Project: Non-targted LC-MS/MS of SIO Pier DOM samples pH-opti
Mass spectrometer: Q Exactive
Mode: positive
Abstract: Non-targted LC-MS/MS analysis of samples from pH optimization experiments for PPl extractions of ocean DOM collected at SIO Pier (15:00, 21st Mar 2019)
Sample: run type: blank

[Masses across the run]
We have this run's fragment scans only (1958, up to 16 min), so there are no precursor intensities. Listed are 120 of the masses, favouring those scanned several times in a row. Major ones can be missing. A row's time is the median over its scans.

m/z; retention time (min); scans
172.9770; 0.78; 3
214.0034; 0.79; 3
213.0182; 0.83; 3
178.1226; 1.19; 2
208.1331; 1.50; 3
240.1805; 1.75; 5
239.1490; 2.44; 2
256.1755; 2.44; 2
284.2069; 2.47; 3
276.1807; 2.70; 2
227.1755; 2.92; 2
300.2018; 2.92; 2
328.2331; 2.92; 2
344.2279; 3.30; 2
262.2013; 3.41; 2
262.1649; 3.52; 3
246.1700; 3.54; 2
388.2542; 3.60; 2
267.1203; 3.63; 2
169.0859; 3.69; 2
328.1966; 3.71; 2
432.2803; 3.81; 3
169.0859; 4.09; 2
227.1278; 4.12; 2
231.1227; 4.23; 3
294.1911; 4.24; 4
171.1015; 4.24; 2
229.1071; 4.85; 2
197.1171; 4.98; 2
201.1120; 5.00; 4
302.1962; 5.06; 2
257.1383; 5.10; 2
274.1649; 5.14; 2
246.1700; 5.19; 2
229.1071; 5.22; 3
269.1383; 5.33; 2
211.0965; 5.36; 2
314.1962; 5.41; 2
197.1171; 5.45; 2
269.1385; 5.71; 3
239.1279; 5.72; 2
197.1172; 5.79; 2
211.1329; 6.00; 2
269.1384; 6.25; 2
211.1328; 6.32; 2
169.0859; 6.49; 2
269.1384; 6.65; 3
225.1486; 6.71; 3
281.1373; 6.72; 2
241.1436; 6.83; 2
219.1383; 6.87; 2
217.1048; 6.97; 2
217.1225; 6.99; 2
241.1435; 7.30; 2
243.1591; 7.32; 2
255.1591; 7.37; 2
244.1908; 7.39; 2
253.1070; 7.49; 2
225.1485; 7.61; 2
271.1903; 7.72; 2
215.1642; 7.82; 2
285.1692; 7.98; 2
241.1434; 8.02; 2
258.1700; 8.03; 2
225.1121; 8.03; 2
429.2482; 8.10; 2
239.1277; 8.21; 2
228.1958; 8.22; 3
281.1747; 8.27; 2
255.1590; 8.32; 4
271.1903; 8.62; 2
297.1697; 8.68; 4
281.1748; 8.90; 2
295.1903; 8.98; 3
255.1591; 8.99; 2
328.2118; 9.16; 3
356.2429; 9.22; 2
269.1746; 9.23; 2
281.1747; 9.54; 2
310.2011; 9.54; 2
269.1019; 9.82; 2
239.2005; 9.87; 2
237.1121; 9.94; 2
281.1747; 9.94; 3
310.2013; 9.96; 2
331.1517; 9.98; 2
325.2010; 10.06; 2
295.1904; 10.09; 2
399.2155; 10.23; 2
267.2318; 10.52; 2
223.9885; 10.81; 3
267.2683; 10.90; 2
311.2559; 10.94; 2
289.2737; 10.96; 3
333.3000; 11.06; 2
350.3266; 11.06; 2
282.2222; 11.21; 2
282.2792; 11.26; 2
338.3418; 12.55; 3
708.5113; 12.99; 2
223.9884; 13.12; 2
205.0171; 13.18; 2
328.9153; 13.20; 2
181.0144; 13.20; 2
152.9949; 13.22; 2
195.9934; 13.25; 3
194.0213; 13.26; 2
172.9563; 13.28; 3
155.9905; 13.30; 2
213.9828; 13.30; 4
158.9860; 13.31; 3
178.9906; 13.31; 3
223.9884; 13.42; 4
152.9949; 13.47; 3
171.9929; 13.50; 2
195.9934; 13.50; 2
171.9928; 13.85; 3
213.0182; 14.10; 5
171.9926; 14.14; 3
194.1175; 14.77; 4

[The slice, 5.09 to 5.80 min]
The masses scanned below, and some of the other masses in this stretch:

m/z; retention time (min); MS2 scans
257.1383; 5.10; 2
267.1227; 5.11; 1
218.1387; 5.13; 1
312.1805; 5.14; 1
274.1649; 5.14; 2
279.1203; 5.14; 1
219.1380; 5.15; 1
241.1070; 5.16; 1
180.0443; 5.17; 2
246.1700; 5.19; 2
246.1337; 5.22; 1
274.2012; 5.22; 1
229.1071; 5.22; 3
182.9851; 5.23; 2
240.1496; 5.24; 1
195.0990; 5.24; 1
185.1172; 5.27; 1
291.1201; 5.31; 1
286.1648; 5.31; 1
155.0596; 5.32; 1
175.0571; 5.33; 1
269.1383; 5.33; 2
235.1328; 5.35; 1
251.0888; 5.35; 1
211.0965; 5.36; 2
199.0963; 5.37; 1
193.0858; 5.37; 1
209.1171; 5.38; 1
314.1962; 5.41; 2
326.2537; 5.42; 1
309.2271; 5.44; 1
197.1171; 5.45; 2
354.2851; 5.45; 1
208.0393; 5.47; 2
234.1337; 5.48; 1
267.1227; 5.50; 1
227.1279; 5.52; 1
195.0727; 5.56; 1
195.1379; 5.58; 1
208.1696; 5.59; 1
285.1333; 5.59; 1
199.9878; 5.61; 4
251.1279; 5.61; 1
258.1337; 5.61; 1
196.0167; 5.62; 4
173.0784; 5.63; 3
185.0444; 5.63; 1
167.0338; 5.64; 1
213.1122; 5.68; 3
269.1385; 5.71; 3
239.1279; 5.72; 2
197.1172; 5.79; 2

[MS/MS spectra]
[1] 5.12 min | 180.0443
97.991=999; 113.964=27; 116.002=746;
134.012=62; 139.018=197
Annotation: Probably not a sample metabolite as such: calcium adduct ion, CaC6H10N3O+. (p = 0.90)

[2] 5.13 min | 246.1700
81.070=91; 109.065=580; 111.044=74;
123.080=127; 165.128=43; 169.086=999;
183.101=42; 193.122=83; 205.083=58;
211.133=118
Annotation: C12H24NO4+; most likely C12H20O4 as [M+NH4]+. No structure assigned. (p = 0.84).
Assigned peaks:
81.070 C6H9+
109.065 C7H9O+
111.044 C6H7O2+
123.080 C8H11O+
165.128 C11H17O+
169.086 C9H13O3+
183.101 C10H15O3+
193.122 C12H17O2+ loss of 2 H2O + NH3
211.133 C12H19O3+ loss of H2O + NH3

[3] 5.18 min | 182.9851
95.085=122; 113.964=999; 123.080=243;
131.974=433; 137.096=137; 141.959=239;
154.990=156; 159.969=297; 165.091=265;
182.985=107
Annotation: Probably not a sample metabolite as such: iron adduct ion, FeC5H7N2O2+. (p = 0.93)

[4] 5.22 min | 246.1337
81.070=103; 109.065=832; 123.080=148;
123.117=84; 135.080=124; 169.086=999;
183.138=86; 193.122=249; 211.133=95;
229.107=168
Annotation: C11H20NO5+; most likely C11H16O5 as [M+NH4]+. No structure assigned. (p = 0.99).
Assigned peaks:
81.070 C6H9+
109.065 C7H9O+
123.080 C8H11O+
123.117 C9H15+
135.080 C9H11O+
169.086 C9H13O3+ loss of C2H7NO2
229.107 C11H17O5+ loss of NH3

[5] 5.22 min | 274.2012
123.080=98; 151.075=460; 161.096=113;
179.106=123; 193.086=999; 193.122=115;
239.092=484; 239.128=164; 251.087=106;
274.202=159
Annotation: Best ion formula, uncertain: C14H28NO4+. This ion alone may not settle the call. Much of the strong signal is not assigned to this ion.

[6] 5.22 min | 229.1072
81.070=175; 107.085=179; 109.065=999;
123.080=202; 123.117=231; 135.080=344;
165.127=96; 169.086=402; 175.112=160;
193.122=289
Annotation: Comes out with scan 4, and the two masses fit one molecule, C11H16O5, as [M+NH4]+ there and [M+H]+ here. That would make the ion C11H17O5+.
Assigned peaks:
81.070 C6H9+
107.085 C8H11+
109.065 C7H9O+
123.080 C8H11O+
123.117 C9H15+
135.080 C9H11O+ loss of C2H6O4
169.086 C9H13O3+ loss of C2H4O2

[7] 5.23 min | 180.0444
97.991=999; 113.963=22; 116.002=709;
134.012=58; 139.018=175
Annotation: Probably not a sample metabolite as such: calcium adduct ion, CaC6H10N3O+. (p = 0.79)

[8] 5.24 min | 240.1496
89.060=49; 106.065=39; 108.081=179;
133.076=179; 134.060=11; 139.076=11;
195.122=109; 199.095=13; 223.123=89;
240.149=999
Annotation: [M+H]+ of C15H17N3; best candidate, uncertain: Ditolylguanidine, Cc1ccccc1N=C(N)Nc1ccccc1C. The call may need more than this one scan. (p = 0.67).
Assigned peaks:
106.065 C7H8N+
108.081 C7H10N+
133.076 C8H9N2+
223.123 C15H15N2+ loss of NH3
240.149 C15H18N3+ precursor
Candidates for C15H17N3 [M+H]+, with the chance of each:
Ditolylguanidine, Cc1ccccc1N=C(N)Nc1ccccc1C 0.67
none of these 0.33

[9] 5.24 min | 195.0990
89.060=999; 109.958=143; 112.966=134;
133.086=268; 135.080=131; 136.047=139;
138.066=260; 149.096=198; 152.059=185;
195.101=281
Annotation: Best ion formula, uncertain: C9H16NaO3+. The call may need more than this one scan. (p = 0.73).
Assigned peaks:
89.060 C4H9O2+
133.086 C6H13O3+ loss of C3H3Na
135.080 C9H11O+
195.101 C9H16NaO3+ precursor

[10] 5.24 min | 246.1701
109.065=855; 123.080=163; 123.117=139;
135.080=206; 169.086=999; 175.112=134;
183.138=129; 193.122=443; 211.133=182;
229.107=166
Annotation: Ion formula C12H24NO4+; adduct and structure open. (p = 1.00).
Assigned peaks:
109.065 C7H9O+
123.080 C8H11O+
123.117 C9H15+
135.080 C9H11O+
169.086 C9H13O3+
175.112 C12H15O+
183.138 C11H19O2+ loss of CH5NO2
193.122 C12H17O2+ loss of 2 H2O + NH3
211.133 C12H19O3+ loss of H2O + NH3

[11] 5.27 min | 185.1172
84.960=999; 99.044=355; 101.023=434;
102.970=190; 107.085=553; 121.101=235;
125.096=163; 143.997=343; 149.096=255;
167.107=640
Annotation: C10H17O3+; most likely C10H16O3 as [M+H]+. No structure assigned. (p = 0.83).
Assigned peaks:
99.044 C5H7O2+ loss of C5H10O
101.023 C4H5O3+ loss of C6H12
107.085 C8H11+ loss of C2H6O3
121.101 C9H13+ loss of CH2O2 + H2O
125.096 C8H13O+ loss of C2H4O2
149.096 C10H13O+ loss of 2 H2O
167.107 C10H15O2+ loss of H2O
Candidates for C10H16O3 [M+H]+, with the chance of each:
CC(=O)CCCCC1CCC(=O)O1 (in silico) 0.08
3-isopropenyl-6-oxoheptanoic acid, C=C(C)C(CCC(C)=O)CC(=O)O 0.08
none of these 0.84

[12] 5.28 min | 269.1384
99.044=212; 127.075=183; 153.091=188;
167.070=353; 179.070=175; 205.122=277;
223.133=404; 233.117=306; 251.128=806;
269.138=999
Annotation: Ion formula C14H21O5+; adduct and structure open. (p = 1.00).
Assigned peaks:
99.044 C5H7O2+
127.075 C7H11O2+
153.091 C9H13O2+
167.070 C9H11O3+
179.070 C10H11O3+ loss of C4H10O2
205.122 C13H17O2+ loss of CH2O2 + H2O
223.133 C13H19O3+ loss of CH2O2
233.117 C14H17O3+ loss of 2 H2O
251.128 C14H19O4+ loss of H2O
269.138 C14H21O5+ precursor

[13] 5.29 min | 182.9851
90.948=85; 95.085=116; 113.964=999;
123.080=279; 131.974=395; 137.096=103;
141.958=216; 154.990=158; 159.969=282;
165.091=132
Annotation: Probably not a sample metabolite as such: iron adduct ion, FeC5H7N2O2+. This scan alone may not settle the call. (p = 0.92)

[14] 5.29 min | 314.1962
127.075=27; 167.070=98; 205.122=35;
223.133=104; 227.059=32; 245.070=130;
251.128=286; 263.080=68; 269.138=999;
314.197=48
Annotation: C16H28NO5+; most likely C16H24O5 as [M+NH4]+. No structure assigned. (p = 0.88).
Assigned peaks:
167.070 C9H11O3+
223.133 C13H19O3+ loss of C3H9NO2
251.128 C14H19O4+
269.138 C14H21O5+ loss of C2H7N
314.197 C16H28NO5+ precursor

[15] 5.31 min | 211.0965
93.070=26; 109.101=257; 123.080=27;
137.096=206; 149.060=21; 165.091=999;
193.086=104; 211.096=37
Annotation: Ion formula C11H15O4+; adduct and structure open. (p = 1.00).
Assigned peaks:
109.101 C8H13+
137.096 C9H13O+ loss of C2H2O3
165.091 C10H13O2+ loss of CH2O2
193.086 C11H13O3+ loss of H2O
211.096 C11H15O4+ precursor

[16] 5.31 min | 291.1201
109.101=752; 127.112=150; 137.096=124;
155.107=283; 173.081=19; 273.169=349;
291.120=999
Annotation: C14H20NaO5+; most likely C14H20O5 as [M+Na]+. No structure assigned. This ion alone may not settle the call. (p = 0.93).
Assigned peaks:
109.101 C8H13+
127.112 C8H15O+
137.096 C9H13O+
155.107 C9H15O2+
291.120 C14H20NaO5+ precursor

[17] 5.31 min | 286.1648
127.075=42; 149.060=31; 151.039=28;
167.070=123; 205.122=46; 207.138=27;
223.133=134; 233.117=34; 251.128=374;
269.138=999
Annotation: Elutes with scan 16, and the two masses fit one molecule, C14H20O5, as [M+Na]+ there and [M+NH4]+ here. That would make the ion C14H24NO5+.
Assigned peaks:
127.075 C7H11O2+
167.070 C9H11O3+
205.122 C13H17O2+
223.133 C13H19O3+ loss of CH5NO2
251.128 C14H19O4+ loss of H2O + NH3
269.138 C14H21O5+ loss of NH3

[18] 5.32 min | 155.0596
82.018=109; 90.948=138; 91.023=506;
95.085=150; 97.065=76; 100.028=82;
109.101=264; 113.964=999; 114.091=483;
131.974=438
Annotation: Unknown.

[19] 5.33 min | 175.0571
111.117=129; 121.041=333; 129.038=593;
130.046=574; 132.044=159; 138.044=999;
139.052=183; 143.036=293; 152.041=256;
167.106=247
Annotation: No confident match or formula.

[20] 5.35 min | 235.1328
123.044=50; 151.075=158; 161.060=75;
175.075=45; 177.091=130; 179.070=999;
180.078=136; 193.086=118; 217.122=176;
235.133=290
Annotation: Ion formula C14H19O3+; adduct and structure open. (p = 1.00).
Assigned peaks:
123.044 C7H7O2+
151.075 C9H11O2+ loss of C5H8O
161.060 C10H9O2+ loss of C4H10O
175.075 C11H11O2+ loss of C3H8O
177.091 C11H13O2+ loss of C3H6O
179.070 C10H11O3+ loss of C4H8
180.078 C10H12O3+•
193.086 C11H13O3+ loss of C3H6
217.122 C14H17O2+ loss of H2O
235.133 C14H19O3+ precursor

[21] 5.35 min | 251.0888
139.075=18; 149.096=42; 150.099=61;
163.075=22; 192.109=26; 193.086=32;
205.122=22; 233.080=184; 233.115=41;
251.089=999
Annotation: Ion formula C11H16NaO5+; adduct and structure open. This ion alone may not settle the call.

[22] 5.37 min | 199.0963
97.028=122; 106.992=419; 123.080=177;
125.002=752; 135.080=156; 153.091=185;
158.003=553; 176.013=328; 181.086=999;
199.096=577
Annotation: Ion formula C10H15O4+; adduct and structure open. Much of the strong signal is not assigned to this ion.

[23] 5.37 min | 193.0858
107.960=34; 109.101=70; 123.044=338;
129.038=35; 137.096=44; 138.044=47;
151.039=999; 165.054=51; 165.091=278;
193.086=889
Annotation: Ion formula C11H13O3+; adduct and structure open. (p = 1.00).
Assigned peaks:
109.101 C8H13+ loss of C3O3
123.044 C7H7O2+ loss of C4H6O
137.096 C9H13O+ loss of C2O2
151.039 C8H7O3+ loss of C3H6
165.054 C9H9O3+ loss of C2H4
165.091 C10H13O2+ loss of CO
193.086 C11H13O3+ precursor

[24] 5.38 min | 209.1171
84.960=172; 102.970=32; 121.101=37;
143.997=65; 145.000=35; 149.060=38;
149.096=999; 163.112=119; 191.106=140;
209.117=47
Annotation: Ion formula C12H17O3+; adduct and structure open. (p = 0.99).
Assigned peaks:
149.096 C10H13O+ loss of C2H4O2
163.112 C11H15O+ loss of CH2O2
191.106 C12H15O2+ loss of H2O
209.117 C12H17O3+ precursor

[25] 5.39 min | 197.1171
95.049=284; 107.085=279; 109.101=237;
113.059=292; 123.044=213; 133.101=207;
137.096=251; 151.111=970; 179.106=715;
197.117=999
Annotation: Ion formula C11H17O3+; adduct and structure open. (p = 1.00).
Assigned peaks:
95.049 C6H7O+
107.085 C8H11+ loss of C3H6O3
109.101 C8H13+ loss of C3H4O3
113.059 C6H9O2+ loss of C5H8O
123.044 C7H7O2+ loss of C4H10O
133.101 C10H13+ loss of CH2O2 + H2O
137.096 C9H13O+ loss of C2H4O2
151.111 C10H15O+ loss of CH2O2
179.106 C11H15O2+ loss of H2O
197.117 C11H17O3+ precursor
Candidates for C11H16O3 [M+H]+, with the chance of each:
Loliolide, CC1(C)CC(O)CC2(C)OC(=O)C=C12 0.36
none of these 0.64

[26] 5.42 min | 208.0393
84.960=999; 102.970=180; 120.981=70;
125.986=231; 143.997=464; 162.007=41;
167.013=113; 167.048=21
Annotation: Probably not a sample metabolite as such: calcium adduct ion, CaC7H10N3O2+. (p = 0.80)

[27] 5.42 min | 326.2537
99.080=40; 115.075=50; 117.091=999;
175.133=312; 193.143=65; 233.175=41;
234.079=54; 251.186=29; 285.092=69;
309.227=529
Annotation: [M+NH4]+ of C15H32O6; a weak lead is PPG (5), CC(O)COC(C)COC(C)COC(C)COC(C)CO or something close to it. (p = 0.57). Likely class: Organooxygen compounds.
Assigned peaks:
99.080 C6H11O+
115.075 C6H11O2+
117.091 C6H13O2+
175.133 C9H19O3+
193.143 C9H21O4+
233.175 C12H25O4+
309.227 C15H33O6+ loss of NH3
Candidates for C15H32O6 [M+NH4]+, with the chance of each:
PPG (5), CC(O)COC(C)COC(C)COC(C)COC(C)CO 0.33
OCCCOCCCOCCCOCCCOCCCO 0.22
CC(O)COCC(C)OCC(C)OCC(C)OCC(C)O (in silico) 0.06
CC(O)COC(C)COCC(C)OCC(C)OCC(C)O 0.04
CC(O)COCC(C)OC(C)COCC(C)OC(C)CO 0.03
none of these 0.32

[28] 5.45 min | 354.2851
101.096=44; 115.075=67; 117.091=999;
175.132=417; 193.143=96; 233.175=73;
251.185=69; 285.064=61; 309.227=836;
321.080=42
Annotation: C17H40NO6+; most likely C17H36O6 as [M+NH4]+. No structure assigned. (p = 0.98). Likely class: Organooxygen compounds.
Assigned peaks:
101.096 C6H13O+
115.075 C6H11O2+
117.091 C6H13O2+
175.132 C9H19O3+
193.143 C9H21O4+
251.185 C12H27O5+
309.227 C15H33O6+ loss of C2H7N
Candidates for C17H36O6 [M+NH4]+, with the chance of each:
CCOCC(C)OCC(C)OCC(C)OCC(C)OCC(C)O 0.43
CCOC(C)COC(C)COC(C)COC(C)COC(C)CO 0.11
CCOCCCOCCCOCCCOCCCOCCCO (in silico) 0.03
none of these 0.43

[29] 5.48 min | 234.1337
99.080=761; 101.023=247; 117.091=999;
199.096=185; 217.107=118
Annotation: C10H20NO5+; most likely C10H16O5 as [M+NH4]+. No structure assigned. (p = 0.98).
Assigned peaks:
99.080 C6H11O+
101.023 C4H5O3+
117.091 C6H13O2+
199.096 C10H15O4+ loss of H2O + NH3
217.107 C10H17O5+ loss of NH3

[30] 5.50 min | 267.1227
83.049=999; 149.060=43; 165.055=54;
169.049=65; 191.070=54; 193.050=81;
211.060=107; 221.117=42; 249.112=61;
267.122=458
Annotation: Ion formula C14H19O5+; adduct and structure open. (p = 1.00).
Assigned peaks:
83.049 C5H7O+
149.060 C9H9O2+
165.055 C9H9O3+
169.049 C8H9O4+ loss of C6H10O
191.070 C11H11O3+ loss of C3H8O2
193.050 C10H9O4+ loss of C4H10O
211.060 C10H11O5+ loss of C4H8
221.117 C13H17O3+ loss of CH2O2
249.112 C14H17O4+ loss of H2O
267.122 C14H19O5+ precursor

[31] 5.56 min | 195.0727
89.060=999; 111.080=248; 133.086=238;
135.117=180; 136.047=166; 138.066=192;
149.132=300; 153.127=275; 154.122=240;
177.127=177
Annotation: By mass alone: 89.060 C4H9O2+.

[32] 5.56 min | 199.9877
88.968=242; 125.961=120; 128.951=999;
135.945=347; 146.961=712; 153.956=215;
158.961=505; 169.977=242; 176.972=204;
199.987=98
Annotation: Likely inorganic or metal-containing ion. (p = 0.80)

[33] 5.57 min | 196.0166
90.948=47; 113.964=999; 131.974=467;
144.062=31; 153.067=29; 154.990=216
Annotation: Likely inorganic or metal-containing ion. (p = 0.80)

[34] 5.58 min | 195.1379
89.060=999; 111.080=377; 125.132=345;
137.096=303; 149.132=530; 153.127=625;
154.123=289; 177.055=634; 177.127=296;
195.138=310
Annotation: Ion formula C12H19O2+; adduct and structure open. (p = 0.99).
Assigned peaks:
111.080 C7H11O+ loss of C5H8O
125.132 C9H17+ loss of C3H2O2
137.096 C9H13O+ loss of C3H6O
149.132 C11H17+ loss of CH2O2
153.127 C10H17O+ loss of C2H2O
177.127 C12H17O+ loss of H2O
195.138 C12H19O2+ precursor

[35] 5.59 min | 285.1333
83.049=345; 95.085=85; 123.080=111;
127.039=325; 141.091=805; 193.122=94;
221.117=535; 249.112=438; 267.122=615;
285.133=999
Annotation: C14H21O6+; most likely C14H20O6 as [M+H]+. No structure assigned. (p = 0.85).
Assigned peaks:
83.049 C5H7O+
95.085 C7H11+
123.080 C8H11O+
127.039 C6H7O3+
141.091 C8H13O2+
193.122 C12H17O2+ loss of C2H4O4
221.117 C13H17O3+ loss of CH2O2 + H2O
249.112 C14H17O4+ loss of 2 H2O
267.122 C14H19O5+ loss of H2O
285.133 C14H21O6+ precursor

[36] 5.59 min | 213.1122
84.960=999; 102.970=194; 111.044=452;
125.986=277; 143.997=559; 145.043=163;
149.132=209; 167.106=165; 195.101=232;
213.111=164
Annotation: C11H17O4+; most likely C11H16O4 as [M+H]+. No structure assigned.

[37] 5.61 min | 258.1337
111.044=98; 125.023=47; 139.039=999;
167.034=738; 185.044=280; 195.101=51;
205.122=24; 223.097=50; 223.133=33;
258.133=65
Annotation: C12H20NO5+; most likely C12H16O5 as [M+NH4]+. No structure assigned. (p = 0.97).
Assigned peaks:
111.044 C6H7O2+
125.023 C6H5O3+
139.039 C7H7O3+
185.044 C8H9O5+ loss of C4H11N
195.101 C11H15O3+ loss of CH5NO2
223.097 C12H15O4+ loss of H2O + NH3
258.133 C12H20NO5+ precursor

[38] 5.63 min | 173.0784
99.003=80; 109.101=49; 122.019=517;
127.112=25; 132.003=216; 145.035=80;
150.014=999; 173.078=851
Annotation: Best ion formula, uncertain: C6H14NaO4+. The call may need more than this one scan. Much of the strong signal is not assigned to this ion.

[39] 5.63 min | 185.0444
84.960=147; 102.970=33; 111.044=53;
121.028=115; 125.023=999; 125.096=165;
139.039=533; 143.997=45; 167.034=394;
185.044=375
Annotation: Ion formula C8H9O5+; adduct and structure open. (p = 0.99).
Assigned peaks:
111.044 C6H7O2+ loss of C2H2O3
121.028 C7H5O2+ loss of CH2O2 + H2O
125.023 C6H5O3+ loss of C2H4O2
139.039 C7H7O3+ loss of CH2O2
167.034 C8H7O4+ loss of H2O
185.044 C8H9O5+ precursor

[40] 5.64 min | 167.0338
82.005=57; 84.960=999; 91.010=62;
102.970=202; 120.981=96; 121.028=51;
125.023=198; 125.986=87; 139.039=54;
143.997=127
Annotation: Likely inorganic or metal-containing ion. (p = 0.80)

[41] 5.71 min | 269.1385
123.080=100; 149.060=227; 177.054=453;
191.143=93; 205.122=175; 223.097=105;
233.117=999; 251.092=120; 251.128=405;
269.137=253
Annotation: Ion formula C14H21O5+; adduct and structure open. (p = 1.00).
Assigned peaks:
123.080 C8H11O+
149.060 C9H9O2+
191.143 C13H19O+ loss of CH2O4
205.122 C13H17O2+ loss of CH2O2 + H2O
223.097 C12H15O4+ loss of C2H6O
233.117 C14H17O3+ loss of 2 H2O
251.128 C14H19O4+ loss of H2O
269.137 C14H21O5+ precursor

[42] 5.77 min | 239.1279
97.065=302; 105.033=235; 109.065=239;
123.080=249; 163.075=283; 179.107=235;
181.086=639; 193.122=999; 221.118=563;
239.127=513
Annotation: C13H19O4+; most likely C13H18O4 as [M+H]+. No structure assigned. (p = 0.83).
Assigned peaks:
97.065 C6H9O+
105.033 C7H5O+
109.065 C7H9O+
123.080 C8H11O+
163.075 C10H11O2+ loss of C3H8O2
179.107 C11H15O2+ loss of C2H4O2
181.086 C10H13O3+ loss of C3H6O
193.122 C12H17O2+ loss of CH2O2
221.118 C13H17O3+ loss of H2O
239.127 C13H19O4+ precursor

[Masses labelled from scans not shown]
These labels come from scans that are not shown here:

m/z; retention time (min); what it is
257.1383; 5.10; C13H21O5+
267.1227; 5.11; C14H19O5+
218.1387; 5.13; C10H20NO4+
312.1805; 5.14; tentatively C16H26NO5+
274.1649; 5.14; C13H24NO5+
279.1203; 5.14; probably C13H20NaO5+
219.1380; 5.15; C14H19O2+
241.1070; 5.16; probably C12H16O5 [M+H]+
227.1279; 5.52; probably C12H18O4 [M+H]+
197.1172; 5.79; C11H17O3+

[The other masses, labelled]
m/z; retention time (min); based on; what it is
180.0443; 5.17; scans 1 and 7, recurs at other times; probably a calcium adduct ion (perhaps background, or a peak's tail)
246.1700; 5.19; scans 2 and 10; probably C12H20O4 [M+NH4]+
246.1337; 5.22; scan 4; probably C11H16O5 [M+NH4]+
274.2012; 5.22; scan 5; tentatively C14H28NO4+ (the spectrum may be mixed)
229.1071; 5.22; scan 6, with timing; probably [M+H]+ of the molecule that gives 246.1337 (C11H16O5)
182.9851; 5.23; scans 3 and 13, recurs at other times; probably an iron adduct ion (perhaps background, or a peak's tail)
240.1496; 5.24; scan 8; tentatively Ditolylguanidine, C15H17N3 [M+H]+, usually a lab contaminant
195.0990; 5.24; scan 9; tentatively C9H16NaO3+
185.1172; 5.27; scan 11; probably C10H16O3 [M+H]+
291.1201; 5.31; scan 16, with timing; probably [M+Na]+ of the molecule that gives 286.1648 (C14H20O5)
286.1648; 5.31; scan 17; probably C14H20O5 [M+NH4]+
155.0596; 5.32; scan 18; not assigned
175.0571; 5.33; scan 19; not assigned
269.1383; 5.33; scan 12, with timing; probably [M+H]+ of the molecule that gives 286.1648 (C14H20O5)
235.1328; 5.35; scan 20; C14H19O3+
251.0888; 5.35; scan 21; probably C11H16NaO5+
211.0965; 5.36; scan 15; C11H15O4+
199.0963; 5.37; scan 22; probably C10H15O4+ (the spectrum may be mixed)
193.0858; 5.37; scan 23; C11H13O3+
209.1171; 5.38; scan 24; C12H17O3+
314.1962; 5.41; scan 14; probably C16H24O5 [M+NH4]+
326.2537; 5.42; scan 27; tentatively PPG (5) or an isomer, C15H32O6 [M+NH4]+, usually a lab contaminant
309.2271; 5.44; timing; probably [M+H]+ of the molecule that gives 326.2537 (tentatively PPG (5) or an isomer), usually a lab contaminant
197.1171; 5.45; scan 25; C11H17O3+
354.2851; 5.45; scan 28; probably C17H36O6 [M+NH4]+
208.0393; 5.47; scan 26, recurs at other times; probably a calcium adduct ion (perhaps background, or a peak's tail)
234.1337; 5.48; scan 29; probably C10H16O5 [M+NH4]+
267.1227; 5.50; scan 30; C14H19O5+
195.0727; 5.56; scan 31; not assigned
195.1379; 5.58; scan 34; C12H19O2+
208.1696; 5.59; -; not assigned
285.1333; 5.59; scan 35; probably C14H20O6 [M+H]+
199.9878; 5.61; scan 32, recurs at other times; probably an inorganic or metal-containing ion (perhaps background, or a peak's tail)
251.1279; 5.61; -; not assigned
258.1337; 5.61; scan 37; probably C12H16O5 [M+NH4]+
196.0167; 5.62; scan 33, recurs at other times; probably an inorganic or metal-containing ion (perhaps background, or a peak's tail)
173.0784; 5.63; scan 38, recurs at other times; tentatively C6H14NaO4+ (the spectrum may be mixed) (perhaps background, or a peak's tail)
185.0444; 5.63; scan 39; C8H9O5+
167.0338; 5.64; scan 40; probably an inorganic or metal-containing ion
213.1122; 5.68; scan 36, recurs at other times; probably C11H16O4 [M+H]+ (perhaps background, or a peak's tail)
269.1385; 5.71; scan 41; C14H21O5+
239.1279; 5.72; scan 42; probably C13H18O4 [M+H]+

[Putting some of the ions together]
- At 5.22 min, 2 masses probably come from one molecule, C11H16O5: 246.1337 [M+NH4]+ and 229.1071 [M+H]+.
- At 5.31 min, 3 masses probably come from one molecule, C14H20O5: 286.1648 [M+NH4]+, 269.1383 [M+H]+ and 291.1201 [M+Na]+.
- At 5.42 min, 2 masses probably come from one molecule, tentatively PPG (5) or an isomer (C15H32O6), usually a lab contaminant: 326.2537 [M+NH4]+ and 309.2271 [M+H]+.